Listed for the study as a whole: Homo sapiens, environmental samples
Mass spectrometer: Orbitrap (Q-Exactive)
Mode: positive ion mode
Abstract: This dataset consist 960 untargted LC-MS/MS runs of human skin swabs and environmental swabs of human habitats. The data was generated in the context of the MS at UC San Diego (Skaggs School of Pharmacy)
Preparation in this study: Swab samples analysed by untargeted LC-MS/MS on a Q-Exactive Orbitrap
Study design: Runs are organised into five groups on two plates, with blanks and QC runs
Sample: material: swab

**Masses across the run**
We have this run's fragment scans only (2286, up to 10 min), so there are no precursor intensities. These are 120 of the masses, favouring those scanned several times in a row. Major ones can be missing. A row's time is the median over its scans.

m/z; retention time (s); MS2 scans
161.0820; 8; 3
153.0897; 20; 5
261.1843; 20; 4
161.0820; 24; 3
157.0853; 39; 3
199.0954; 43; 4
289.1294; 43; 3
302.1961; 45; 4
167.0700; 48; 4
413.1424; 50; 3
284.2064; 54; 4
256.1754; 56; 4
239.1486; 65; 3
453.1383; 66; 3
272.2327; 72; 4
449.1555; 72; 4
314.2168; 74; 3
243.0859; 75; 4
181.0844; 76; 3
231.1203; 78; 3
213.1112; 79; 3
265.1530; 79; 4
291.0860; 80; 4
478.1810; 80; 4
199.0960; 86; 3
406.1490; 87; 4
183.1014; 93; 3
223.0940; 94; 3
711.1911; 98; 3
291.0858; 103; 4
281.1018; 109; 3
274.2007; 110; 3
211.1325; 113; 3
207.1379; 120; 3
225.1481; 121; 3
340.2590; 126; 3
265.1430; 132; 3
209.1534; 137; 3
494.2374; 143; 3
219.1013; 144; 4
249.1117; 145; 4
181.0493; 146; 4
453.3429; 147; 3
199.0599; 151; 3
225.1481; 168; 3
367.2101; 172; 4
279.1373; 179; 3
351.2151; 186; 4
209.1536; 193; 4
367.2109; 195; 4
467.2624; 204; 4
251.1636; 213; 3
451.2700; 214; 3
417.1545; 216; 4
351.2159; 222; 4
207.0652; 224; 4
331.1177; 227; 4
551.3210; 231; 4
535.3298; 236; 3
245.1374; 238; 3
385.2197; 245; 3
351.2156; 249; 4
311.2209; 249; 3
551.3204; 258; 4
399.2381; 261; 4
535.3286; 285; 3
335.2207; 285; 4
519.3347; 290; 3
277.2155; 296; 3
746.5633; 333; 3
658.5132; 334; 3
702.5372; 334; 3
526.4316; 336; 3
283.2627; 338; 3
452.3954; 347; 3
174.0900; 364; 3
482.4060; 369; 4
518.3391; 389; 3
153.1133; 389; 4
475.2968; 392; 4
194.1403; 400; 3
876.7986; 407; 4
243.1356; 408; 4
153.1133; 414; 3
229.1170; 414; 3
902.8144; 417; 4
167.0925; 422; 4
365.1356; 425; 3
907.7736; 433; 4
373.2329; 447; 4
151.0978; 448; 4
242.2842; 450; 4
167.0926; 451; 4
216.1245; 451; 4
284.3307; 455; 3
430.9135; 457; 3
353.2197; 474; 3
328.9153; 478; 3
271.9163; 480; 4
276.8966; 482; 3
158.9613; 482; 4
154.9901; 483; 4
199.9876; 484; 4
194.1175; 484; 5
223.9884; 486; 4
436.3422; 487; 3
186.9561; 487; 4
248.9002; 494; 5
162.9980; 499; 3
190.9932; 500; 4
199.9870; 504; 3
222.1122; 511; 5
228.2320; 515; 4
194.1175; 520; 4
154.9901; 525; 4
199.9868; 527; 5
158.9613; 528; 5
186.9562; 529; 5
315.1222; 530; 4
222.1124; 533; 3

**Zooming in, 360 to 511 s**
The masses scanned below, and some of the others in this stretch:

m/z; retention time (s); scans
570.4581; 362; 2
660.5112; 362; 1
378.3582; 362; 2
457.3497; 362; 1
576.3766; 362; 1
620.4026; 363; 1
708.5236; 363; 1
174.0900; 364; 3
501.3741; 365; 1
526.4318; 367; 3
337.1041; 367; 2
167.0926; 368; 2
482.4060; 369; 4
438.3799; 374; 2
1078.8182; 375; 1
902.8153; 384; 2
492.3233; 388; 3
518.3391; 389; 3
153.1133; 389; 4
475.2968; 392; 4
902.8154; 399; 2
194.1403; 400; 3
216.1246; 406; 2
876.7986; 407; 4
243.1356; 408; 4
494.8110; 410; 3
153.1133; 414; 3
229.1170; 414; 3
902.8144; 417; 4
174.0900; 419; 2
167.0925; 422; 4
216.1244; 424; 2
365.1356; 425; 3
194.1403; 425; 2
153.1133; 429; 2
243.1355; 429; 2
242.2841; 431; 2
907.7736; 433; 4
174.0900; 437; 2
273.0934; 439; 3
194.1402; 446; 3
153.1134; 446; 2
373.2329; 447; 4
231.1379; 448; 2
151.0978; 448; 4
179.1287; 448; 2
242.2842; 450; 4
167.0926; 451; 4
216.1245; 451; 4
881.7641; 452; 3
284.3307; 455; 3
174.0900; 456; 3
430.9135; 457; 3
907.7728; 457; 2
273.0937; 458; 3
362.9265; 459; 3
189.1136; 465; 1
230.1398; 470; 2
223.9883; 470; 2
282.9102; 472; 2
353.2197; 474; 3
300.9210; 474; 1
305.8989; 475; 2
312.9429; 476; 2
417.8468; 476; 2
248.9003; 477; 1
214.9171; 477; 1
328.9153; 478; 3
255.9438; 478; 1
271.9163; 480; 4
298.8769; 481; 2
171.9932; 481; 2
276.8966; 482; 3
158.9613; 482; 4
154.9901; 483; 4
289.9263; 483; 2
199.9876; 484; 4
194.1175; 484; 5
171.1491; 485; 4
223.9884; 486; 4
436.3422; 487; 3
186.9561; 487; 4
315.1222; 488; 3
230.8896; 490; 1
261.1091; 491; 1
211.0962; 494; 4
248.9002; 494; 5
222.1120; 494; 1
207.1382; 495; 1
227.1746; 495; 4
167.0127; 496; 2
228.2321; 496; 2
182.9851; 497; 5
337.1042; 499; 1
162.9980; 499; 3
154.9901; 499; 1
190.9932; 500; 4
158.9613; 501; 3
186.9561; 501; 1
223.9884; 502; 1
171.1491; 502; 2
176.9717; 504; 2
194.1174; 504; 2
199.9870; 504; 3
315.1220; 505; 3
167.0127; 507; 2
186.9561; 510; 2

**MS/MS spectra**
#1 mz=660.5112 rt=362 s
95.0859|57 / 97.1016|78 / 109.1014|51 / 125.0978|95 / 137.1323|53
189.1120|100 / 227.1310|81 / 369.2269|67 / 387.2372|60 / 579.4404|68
By mass alone: 137.1323 C10H17+, 109.1014 C8H13+, 97.1016 C7H13+, 95.0859 C7H11+.

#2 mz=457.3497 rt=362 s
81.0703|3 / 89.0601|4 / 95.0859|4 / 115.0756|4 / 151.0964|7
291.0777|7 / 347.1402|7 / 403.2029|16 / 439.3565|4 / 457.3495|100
By mass alone: 115.0756 C6H11O2+, 95.0859 C7H11+, 89.0601 C4H9O2+, 81.0703 C6H9+. Often a marker: 89.0601 (polyethylene glycol unit); isomers are possible.

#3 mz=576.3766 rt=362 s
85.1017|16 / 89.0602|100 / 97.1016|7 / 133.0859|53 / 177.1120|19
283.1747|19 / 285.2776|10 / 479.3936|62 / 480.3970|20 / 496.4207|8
Tentatively CCCCCCCCCCCCCCOCCOCCOCCOCCOCCOCCOS(=O)(=O)O or a related isomer (C26H54O10S, [M+NH4]+). Class: Organic sulfuric acids and derivatives.
Assigned peaks: 479.3936 = C26H55O7+ loss of H3NO3S; 285.2776 = C18H37O2+; 283.1747 = C12H27O7+; 177.1120 = C8H17O4+; 133.0859 = C6H13O3+; 97.1016 = C7H13+; 89.0602 = C4H9O2+; 85.1017 = C6H13+

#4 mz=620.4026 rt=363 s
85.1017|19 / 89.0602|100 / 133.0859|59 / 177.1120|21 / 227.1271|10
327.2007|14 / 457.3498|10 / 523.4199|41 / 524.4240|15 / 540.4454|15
[M+NH4]+ of C28H58O11S; probably CCCCCCCCCCCCCCOCCOCCOCCOCCOCCOCCOCCOS(=O)(=O)O or a near isomer. Class: Organic sulfuric acids and derivatives.
Assigned peaks: 523.4199 = C28H59O8+ loss of H3NO3S; 327.2007 = C14H31O8+; 227.1271 = C12H19O4+; 177.1120 = C8H17O4+; 133.0859 = C6H13O3+; 89.0602 = C4H9O2+; 85.1017 = C6H13+

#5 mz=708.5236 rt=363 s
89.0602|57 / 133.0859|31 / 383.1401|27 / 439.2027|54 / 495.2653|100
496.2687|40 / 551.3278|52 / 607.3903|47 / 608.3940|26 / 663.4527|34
By mass alone: 133.0859 C6H13O3+, 89.0602 C4H9O2+. Often a marker: 133.0859 (polyethylene glycol unit), 89.0602 (polyethylene glycol unit); isomers are possible.

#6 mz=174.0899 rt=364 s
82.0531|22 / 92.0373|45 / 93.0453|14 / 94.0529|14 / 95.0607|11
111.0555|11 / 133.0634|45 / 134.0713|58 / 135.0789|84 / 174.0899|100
By mass alone: 134.0713 C7H8N3+, 95.0607 C5H7N2+.

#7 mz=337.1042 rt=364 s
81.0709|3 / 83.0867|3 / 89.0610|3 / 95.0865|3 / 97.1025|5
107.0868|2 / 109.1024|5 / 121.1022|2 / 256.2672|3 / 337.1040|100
Composition C18H18NaO5+; not identified further. This ion alone may not settle the call.

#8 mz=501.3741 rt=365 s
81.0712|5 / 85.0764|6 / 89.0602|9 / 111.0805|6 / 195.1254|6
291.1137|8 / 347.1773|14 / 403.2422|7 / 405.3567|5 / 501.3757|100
By mass alone: 111.0805 C7H11O+, 89.0602 C4H9O2+, 85.0764 C4H9N2+. Often a marker: 89.0602 (polyethylene glycol unit); isomers are possible.

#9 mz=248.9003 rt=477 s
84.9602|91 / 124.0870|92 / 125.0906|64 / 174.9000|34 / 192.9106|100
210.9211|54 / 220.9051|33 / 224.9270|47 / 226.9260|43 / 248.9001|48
Likely inorganic or metal-containing ion.

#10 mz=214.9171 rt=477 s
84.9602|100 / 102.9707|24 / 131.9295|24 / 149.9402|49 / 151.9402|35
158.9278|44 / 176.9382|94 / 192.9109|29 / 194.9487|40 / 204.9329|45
Likely inorganic or metal-containing ion.

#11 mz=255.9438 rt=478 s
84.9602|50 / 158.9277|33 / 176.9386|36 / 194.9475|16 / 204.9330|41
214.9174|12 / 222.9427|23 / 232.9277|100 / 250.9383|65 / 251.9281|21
Likely inorganic or metal-containing ion.

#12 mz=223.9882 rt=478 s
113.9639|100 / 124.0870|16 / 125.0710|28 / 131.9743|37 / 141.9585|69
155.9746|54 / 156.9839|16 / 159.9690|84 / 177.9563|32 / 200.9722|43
Likely inorganic or metal-containing ion.

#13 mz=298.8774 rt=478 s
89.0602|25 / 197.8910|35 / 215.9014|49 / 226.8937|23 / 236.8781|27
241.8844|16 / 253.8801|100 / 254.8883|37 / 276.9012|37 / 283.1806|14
Likely inorganic or metal-containing ion.

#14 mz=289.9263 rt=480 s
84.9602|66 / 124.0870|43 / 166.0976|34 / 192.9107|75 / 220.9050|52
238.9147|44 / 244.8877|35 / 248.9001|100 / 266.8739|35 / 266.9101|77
Likely inorganic or metal-containing ion.

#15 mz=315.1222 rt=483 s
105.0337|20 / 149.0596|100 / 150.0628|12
Ion formula probably C18H19O5+. This ion alone may not settle the call.
Assigned peaks: 149.0596 = C9H9O2+ loss of C9H10O3; 105.0337 = C7H5O+

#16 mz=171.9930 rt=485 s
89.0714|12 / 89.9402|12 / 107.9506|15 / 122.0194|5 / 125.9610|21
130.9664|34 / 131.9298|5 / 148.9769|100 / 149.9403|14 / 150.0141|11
Likely inorganic or metal-containing ion.

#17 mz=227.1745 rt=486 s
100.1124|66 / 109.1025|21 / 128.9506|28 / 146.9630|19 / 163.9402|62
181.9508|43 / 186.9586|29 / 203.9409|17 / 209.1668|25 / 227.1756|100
Ion formula probably C12H23N2O2+. Much of the strong signal is not assigned to this ion.

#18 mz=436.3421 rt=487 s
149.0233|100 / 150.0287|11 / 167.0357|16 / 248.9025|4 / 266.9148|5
Composition C26H46NO4+; not identified further. Class: Benzene and substituted derivatives. A better scan would help confirm this.
Ranked candidates for C26H42O4 [M+NH4]+: Dinonyl phthalate, CCCCCCCCCOC(=O)c1ccccc1C(=O)OCCCCCCCCC: 26%; Octyl decyl phthalate, CCCCCCCCCCOC(=O)c1ccccc1C(=O)OCCCCCCCC: 6%; 2-octadecoxycarbonylbenzoic acid, CCCCCCCCCCCCCCCCCCOC(=O)c1ccccc1C(=O)O: 6%; bis(2-ethylheptyl) benzene-1,2-dicarboxylate, CCCCCC(CC)COC(=O)c1ccccc1C(=O)OCC(CC)CCCCC: 4%; 2-octadecan-5-yloxycarbonylbenzoic acid, CCCCCCCCCCCCCC(CCCC)OC(=O)c1ccccc1C(=O)O: 4%; none of these: 54%
Assigned peaks: 149.0233 = C8H5O3+

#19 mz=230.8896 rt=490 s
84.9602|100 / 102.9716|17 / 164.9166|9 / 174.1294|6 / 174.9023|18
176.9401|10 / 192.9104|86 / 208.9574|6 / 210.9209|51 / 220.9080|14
Likely inorganic or metal-containing ion.

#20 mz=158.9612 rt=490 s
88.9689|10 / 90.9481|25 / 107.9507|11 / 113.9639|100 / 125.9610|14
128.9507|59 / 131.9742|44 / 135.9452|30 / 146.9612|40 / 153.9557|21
Likely inorganic or metal-containing ion.

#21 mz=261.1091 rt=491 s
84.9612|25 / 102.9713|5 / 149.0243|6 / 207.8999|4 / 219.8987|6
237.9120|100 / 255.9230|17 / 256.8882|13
Likely inorganic or metal-containing ion.

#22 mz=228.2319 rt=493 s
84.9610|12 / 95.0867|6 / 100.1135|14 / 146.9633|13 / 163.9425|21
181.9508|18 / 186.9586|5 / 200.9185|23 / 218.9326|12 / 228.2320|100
Likely inorganic or metal-containing ion.

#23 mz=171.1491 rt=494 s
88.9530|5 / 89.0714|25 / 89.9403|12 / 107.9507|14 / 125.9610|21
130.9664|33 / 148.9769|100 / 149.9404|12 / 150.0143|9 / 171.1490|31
Ion formula probably C9H19N2O+. This spectrum alone may not be enough to confirm it. Much of the strong signal is not assigned to this ion.

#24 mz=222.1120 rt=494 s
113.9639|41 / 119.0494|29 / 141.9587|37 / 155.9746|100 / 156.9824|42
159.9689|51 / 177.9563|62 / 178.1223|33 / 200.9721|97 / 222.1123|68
Ion formula probably C12H16NO3+. A better scan would help confirm this. Much of the strong signal is not assigned to this ion.

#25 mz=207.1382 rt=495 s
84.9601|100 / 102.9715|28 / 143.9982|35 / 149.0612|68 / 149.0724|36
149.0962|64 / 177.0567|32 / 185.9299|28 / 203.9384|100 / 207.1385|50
Ion formula probably C13H19O2+. This spectrum alone may not be enough to confirm it. Much of the strong signal is not assigned to this ion.

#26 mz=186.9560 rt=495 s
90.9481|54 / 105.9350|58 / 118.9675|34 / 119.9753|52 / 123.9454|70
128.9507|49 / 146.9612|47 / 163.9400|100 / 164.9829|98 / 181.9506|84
Likely inorganic or metal-containing ion.

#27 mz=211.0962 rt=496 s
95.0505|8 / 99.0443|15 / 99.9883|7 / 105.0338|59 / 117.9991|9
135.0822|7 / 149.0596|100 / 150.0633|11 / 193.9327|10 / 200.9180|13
Tentatively 2-(2-Hydroxyethoxy)ethyl benzoate, O=C(OCCOCCO)c1ccccc1 (C11H14O4, [M+H]+). Class: Benzene and substituted derivatives.
Ranked candidates for C11H14O4 [M+H]+: 2-(2-Hydroxyethoxy)ethyl benzoate, O=C(OCCOCCO)c1ccccc1: 54%; none of these: 46%
Assigned peaks: 149.0596 = C9H9O2+ loss of C2H6O2; 105.0338 = C7H5O+ loss of C4H10O3; 99.0443 = C5H7O2+ loss of C6H8O2

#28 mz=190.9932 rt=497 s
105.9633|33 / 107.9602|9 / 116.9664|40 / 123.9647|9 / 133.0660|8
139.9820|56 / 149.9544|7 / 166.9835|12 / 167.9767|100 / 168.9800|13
Likely inorganic or metal-containing ion.

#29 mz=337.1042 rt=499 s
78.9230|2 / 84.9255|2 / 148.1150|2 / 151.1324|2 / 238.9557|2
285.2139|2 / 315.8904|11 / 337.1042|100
Composition C18H18NaO5+; not identified further. This ion alone may not settle the call.

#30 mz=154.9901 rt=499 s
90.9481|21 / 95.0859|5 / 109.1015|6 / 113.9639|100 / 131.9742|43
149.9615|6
Likely inorganic or metal-containing ion.

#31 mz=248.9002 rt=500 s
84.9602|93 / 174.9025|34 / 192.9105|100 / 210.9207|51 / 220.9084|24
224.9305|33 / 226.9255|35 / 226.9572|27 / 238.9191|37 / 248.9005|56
Likely inorganic or metal-containing ion.

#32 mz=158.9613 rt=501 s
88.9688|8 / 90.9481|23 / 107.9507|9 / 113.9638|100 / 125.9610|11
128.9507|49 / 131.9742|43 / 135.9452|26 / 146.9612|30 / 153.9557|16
Likely salt cluster ion.

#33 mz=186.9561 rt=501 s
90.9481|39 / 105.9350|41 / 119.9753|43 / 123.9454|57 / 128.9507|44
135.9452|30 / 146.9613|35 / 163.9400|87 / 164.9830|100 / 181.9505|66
Likely inorganic or metal-containing ion.

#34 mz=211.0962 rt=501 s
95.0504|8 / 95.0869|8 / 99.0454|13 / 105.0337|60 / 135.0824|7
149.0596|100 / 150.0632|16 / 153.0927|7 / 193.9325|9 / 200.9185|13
Tentatively 2-(2-Hydroxyethoxy)ethyl benzoate, O=C(OCCOCCO)c1ccccc1 (C11H14O4, [M+H]+). Class: Benzene and substituted derivatives.
Ranked candidates for C11H14O4 [M+H]+: 2-(2-Hydroxyethoxy)ethyl benzoate, O=C(OCCOCCO)c1ccccc1: 54%; none of these: 46%
Assigned peaks: 149.0596 = C9H9O2+ loss of C2H6O2; 105.0337 = C7H5O+ loss of C4H10O3

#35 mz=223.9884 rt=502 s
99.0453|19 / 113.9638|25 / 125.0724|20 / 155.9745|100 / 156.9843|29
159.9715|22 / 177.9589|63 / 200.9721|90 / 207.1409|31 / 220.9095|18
Likely inorganic or metal-containing ion.

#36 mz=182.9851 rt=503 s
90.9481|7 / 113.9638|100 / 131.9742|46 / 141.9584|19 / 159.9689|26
Likely inorganic or metal-containing ion.

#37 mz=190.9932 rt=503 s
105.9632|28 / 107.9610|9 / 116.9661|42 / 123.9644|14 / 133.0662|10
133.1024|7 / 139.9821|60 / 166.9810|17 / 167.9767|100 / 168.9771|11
Likely inorganic or metal-containing ion.

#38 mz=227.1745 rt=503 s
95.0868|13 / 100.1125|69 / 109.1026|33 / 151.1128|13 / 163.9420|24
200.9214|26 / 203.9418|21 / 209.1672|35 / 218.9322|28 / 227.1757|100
Ion formula probably C12H23N2O2+. A better scan would help confirm this.

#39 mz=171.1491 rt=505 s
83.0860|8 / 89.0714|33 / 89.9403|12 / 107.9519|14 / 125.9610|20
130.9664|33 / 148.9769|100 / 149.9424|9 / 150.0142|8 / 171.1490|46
Ion formula probably C9H19N2O+. This spectrum alone may not be enough to confirm it. Much of the strong signal is not assigned to this ion.

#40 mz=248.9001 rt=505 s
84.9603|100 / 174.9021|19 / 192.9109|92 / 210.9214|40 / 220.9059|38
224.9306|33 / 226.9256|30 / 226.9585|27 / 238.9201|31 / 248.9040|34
Likely inorganic or metal-containing ion.

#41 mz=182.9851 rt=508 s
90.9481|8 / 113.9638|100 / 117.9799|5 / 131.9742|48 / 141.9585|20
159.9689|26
Likely inorganic or metal-containing ion.

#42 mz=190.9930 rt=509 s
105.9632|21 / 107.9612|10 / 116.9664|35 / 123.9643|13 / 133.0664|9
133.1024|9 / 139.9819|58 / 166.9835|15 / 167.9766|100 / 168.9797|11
Likely inorganic or metal-containing ion.

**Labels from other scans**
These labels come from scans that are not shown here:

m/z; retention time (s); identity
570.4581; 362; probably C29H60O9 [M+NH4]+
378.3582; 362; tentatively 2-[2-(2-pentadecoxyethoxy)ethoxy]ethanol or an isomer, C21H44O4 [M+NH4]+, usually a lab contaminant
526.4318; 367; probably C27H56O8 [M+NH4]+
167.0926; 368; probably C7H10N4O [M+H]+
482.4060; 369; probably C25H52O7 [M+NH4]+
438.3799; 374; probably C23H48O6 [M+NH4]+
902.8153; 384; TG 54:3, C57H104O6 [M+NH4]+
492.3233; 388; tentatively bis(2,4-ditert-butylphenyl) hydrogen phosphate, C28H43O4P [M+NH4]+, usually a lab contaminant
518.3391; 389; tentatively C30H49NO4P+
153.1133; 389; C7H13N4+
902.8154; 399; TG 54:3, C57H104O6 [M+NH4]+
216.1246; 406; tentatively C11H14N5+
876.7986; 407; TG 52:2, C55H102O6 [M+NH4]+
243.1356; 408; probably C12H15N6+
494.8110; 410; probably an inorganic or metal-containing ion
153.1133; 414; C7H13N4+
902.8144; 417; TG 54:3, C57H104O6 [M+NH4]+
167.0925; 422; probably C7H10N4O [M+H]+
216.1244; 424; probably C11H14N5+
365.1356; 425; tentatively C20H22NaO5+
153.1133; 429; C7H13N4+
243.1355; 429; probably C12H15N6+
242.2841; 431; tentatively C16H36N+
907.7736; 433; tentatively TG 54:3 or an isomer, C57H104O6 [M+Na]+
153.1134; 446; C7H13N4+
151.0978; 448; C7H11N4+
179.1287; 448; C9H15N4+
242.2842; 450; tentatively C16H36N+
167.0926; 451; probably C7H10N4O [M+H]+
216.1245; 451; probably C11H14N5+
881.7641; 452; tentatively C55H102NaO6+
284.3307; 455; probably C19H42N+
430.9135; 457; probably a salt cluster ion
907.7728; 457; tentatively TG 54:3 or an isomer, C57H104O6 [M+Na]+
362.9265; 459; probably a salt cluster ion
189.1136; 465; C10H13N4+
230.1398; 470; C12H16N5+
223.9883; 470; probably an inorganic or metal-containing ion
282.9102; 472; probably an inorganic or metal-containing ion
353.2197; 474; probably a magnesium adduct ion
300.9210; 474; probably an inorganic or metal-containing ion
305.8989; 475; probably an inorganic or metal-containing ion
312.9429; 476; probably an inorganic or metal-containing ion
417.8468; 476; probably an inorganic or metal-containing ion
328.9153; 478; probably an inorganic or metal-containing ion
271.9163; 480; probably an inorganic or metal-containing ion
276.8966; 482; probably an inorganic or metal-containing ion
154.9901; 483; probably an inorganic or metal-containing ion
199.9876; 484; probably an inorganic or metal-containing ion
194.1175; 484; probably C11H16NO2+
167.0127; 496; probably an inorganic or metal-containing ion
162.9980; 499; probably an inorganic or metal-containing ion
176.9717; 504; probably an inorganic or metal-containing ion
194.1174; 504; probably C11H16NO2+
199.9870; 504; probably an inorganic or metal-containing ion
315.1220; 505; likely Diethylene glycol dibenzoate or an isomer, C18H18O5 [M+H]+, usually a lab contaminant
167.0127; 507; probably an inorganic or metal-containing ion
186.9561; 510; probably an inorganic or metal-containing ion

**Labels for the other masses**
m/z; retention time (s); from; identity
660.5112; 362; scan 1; no label
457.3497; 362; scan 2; no label
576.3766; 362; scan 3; tentatively CCCCCCCCCCCCCCOCCOCCOCCOCCOCCOCCOS(=O)(=O)O or an isomer, C26H54O10S [M+NH4]+, usually a lab contaminant
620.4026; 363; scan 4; likely CCCCCCCCCCCCCCOCCOCCOCCOCCOCCOCCOCCOS(=O)(=O)O or an isomer, C28H58O11S [M+NH4]+, usually a lab contaminant
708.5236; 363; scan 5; no label
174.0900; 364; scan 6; no label
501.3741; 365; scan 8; no label
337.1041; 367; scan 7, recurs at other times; probably C18H18NaO5+ (perhaps background, or a peak's tail)
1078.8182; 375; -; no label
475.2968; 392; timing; probably [M+H]+ of the molecule that gives 492.3233 (C28H43O4P), usually a lab contaminant
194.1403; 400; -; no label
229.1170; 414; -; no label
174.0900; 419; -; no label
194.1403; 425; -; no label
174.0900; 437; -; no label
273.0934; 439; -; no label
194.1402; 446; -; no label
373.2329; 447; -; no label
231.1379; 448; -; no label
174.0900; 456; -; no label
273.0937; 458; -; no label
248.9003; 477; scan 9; probably an inorganic or metal-containing ion
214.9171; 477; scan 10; probably an inorganic or metal-containing ion
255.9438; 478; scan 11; probably an inorganic or metal-containing ion
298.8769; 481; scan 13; probably an inorganic or metal-containing ion
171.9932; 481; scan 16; probably an inorganic or metal-containing ion
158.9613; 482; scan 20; probably an inorganic or metal-containing ion
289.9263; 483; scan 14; probably an inorganic or metal-containing ion
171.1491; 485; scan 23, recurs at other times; tentatively C9H19N2O+ (the spectrum may be mixed) (perhaps background, or a peak's tail)
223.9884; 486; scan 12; probably an inorganic or metal-containing ion
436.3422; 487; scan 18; probably C26H46NO4+
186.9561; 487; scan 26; probably an inorganic or metal-containing ion
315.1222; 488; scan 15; tentatively C18H19O5+
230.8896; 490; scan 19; probably an inorganic or metal-containing ion
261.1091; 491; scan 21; probably an inorganic or metal-containing ion
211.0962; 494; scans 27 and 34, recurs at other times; tentatively 2-(2-Hydroxyethoxy)ethyl benzoate, C11H14O4 [M+H]+, usually a lab contaminant (perhaps background, or a peak's tail)
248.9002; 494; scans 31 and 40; probably an inorganic or metal-containing ion
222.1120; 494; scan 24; tentatively C12H16NO3+ (the spectrum may be mixed)
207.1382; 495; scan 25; tentatively C13H19O2+ (the spectrum may be mixed)
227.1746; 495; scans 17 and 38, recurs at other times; tentatively C12H23N2O2+ (the spectrum may be mixed) (perhaps background, or a peak's tail)
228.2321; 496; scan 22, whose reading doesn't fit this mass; no label
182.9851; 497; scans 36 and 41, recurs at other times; probably an inorganic or metal-containing ion (perhaps background, or a peak's tail)
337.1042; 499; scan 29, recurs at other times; probably C18H18NaO5+ (perhaps background, or a peak's tail)
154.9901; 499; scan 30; probably an inorganic or metal-containing ion
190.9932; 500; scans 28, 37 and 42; probably an inorganic or metal-containing ion
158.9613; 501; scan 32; probably a salt cluster ion
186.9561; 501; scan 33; probably an inorganic or metal-containing ion
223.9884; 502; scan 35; probably an inorganic or metal-containing ion
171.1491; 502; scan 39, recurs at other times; tentatively C9H19N2O+ (the spectrum may be mixed) (perhaps background, or a peak's tail)

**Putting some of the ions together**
- At 388 s, 2 masses probably come from one molecule, tentatively bis(2,4-ditert-butylphenyl) hydrogen phosphate (C28H43O4P), usually a lab contaminant: 492.3233 [M+NH4]+ and 475.2968 [M+H]+.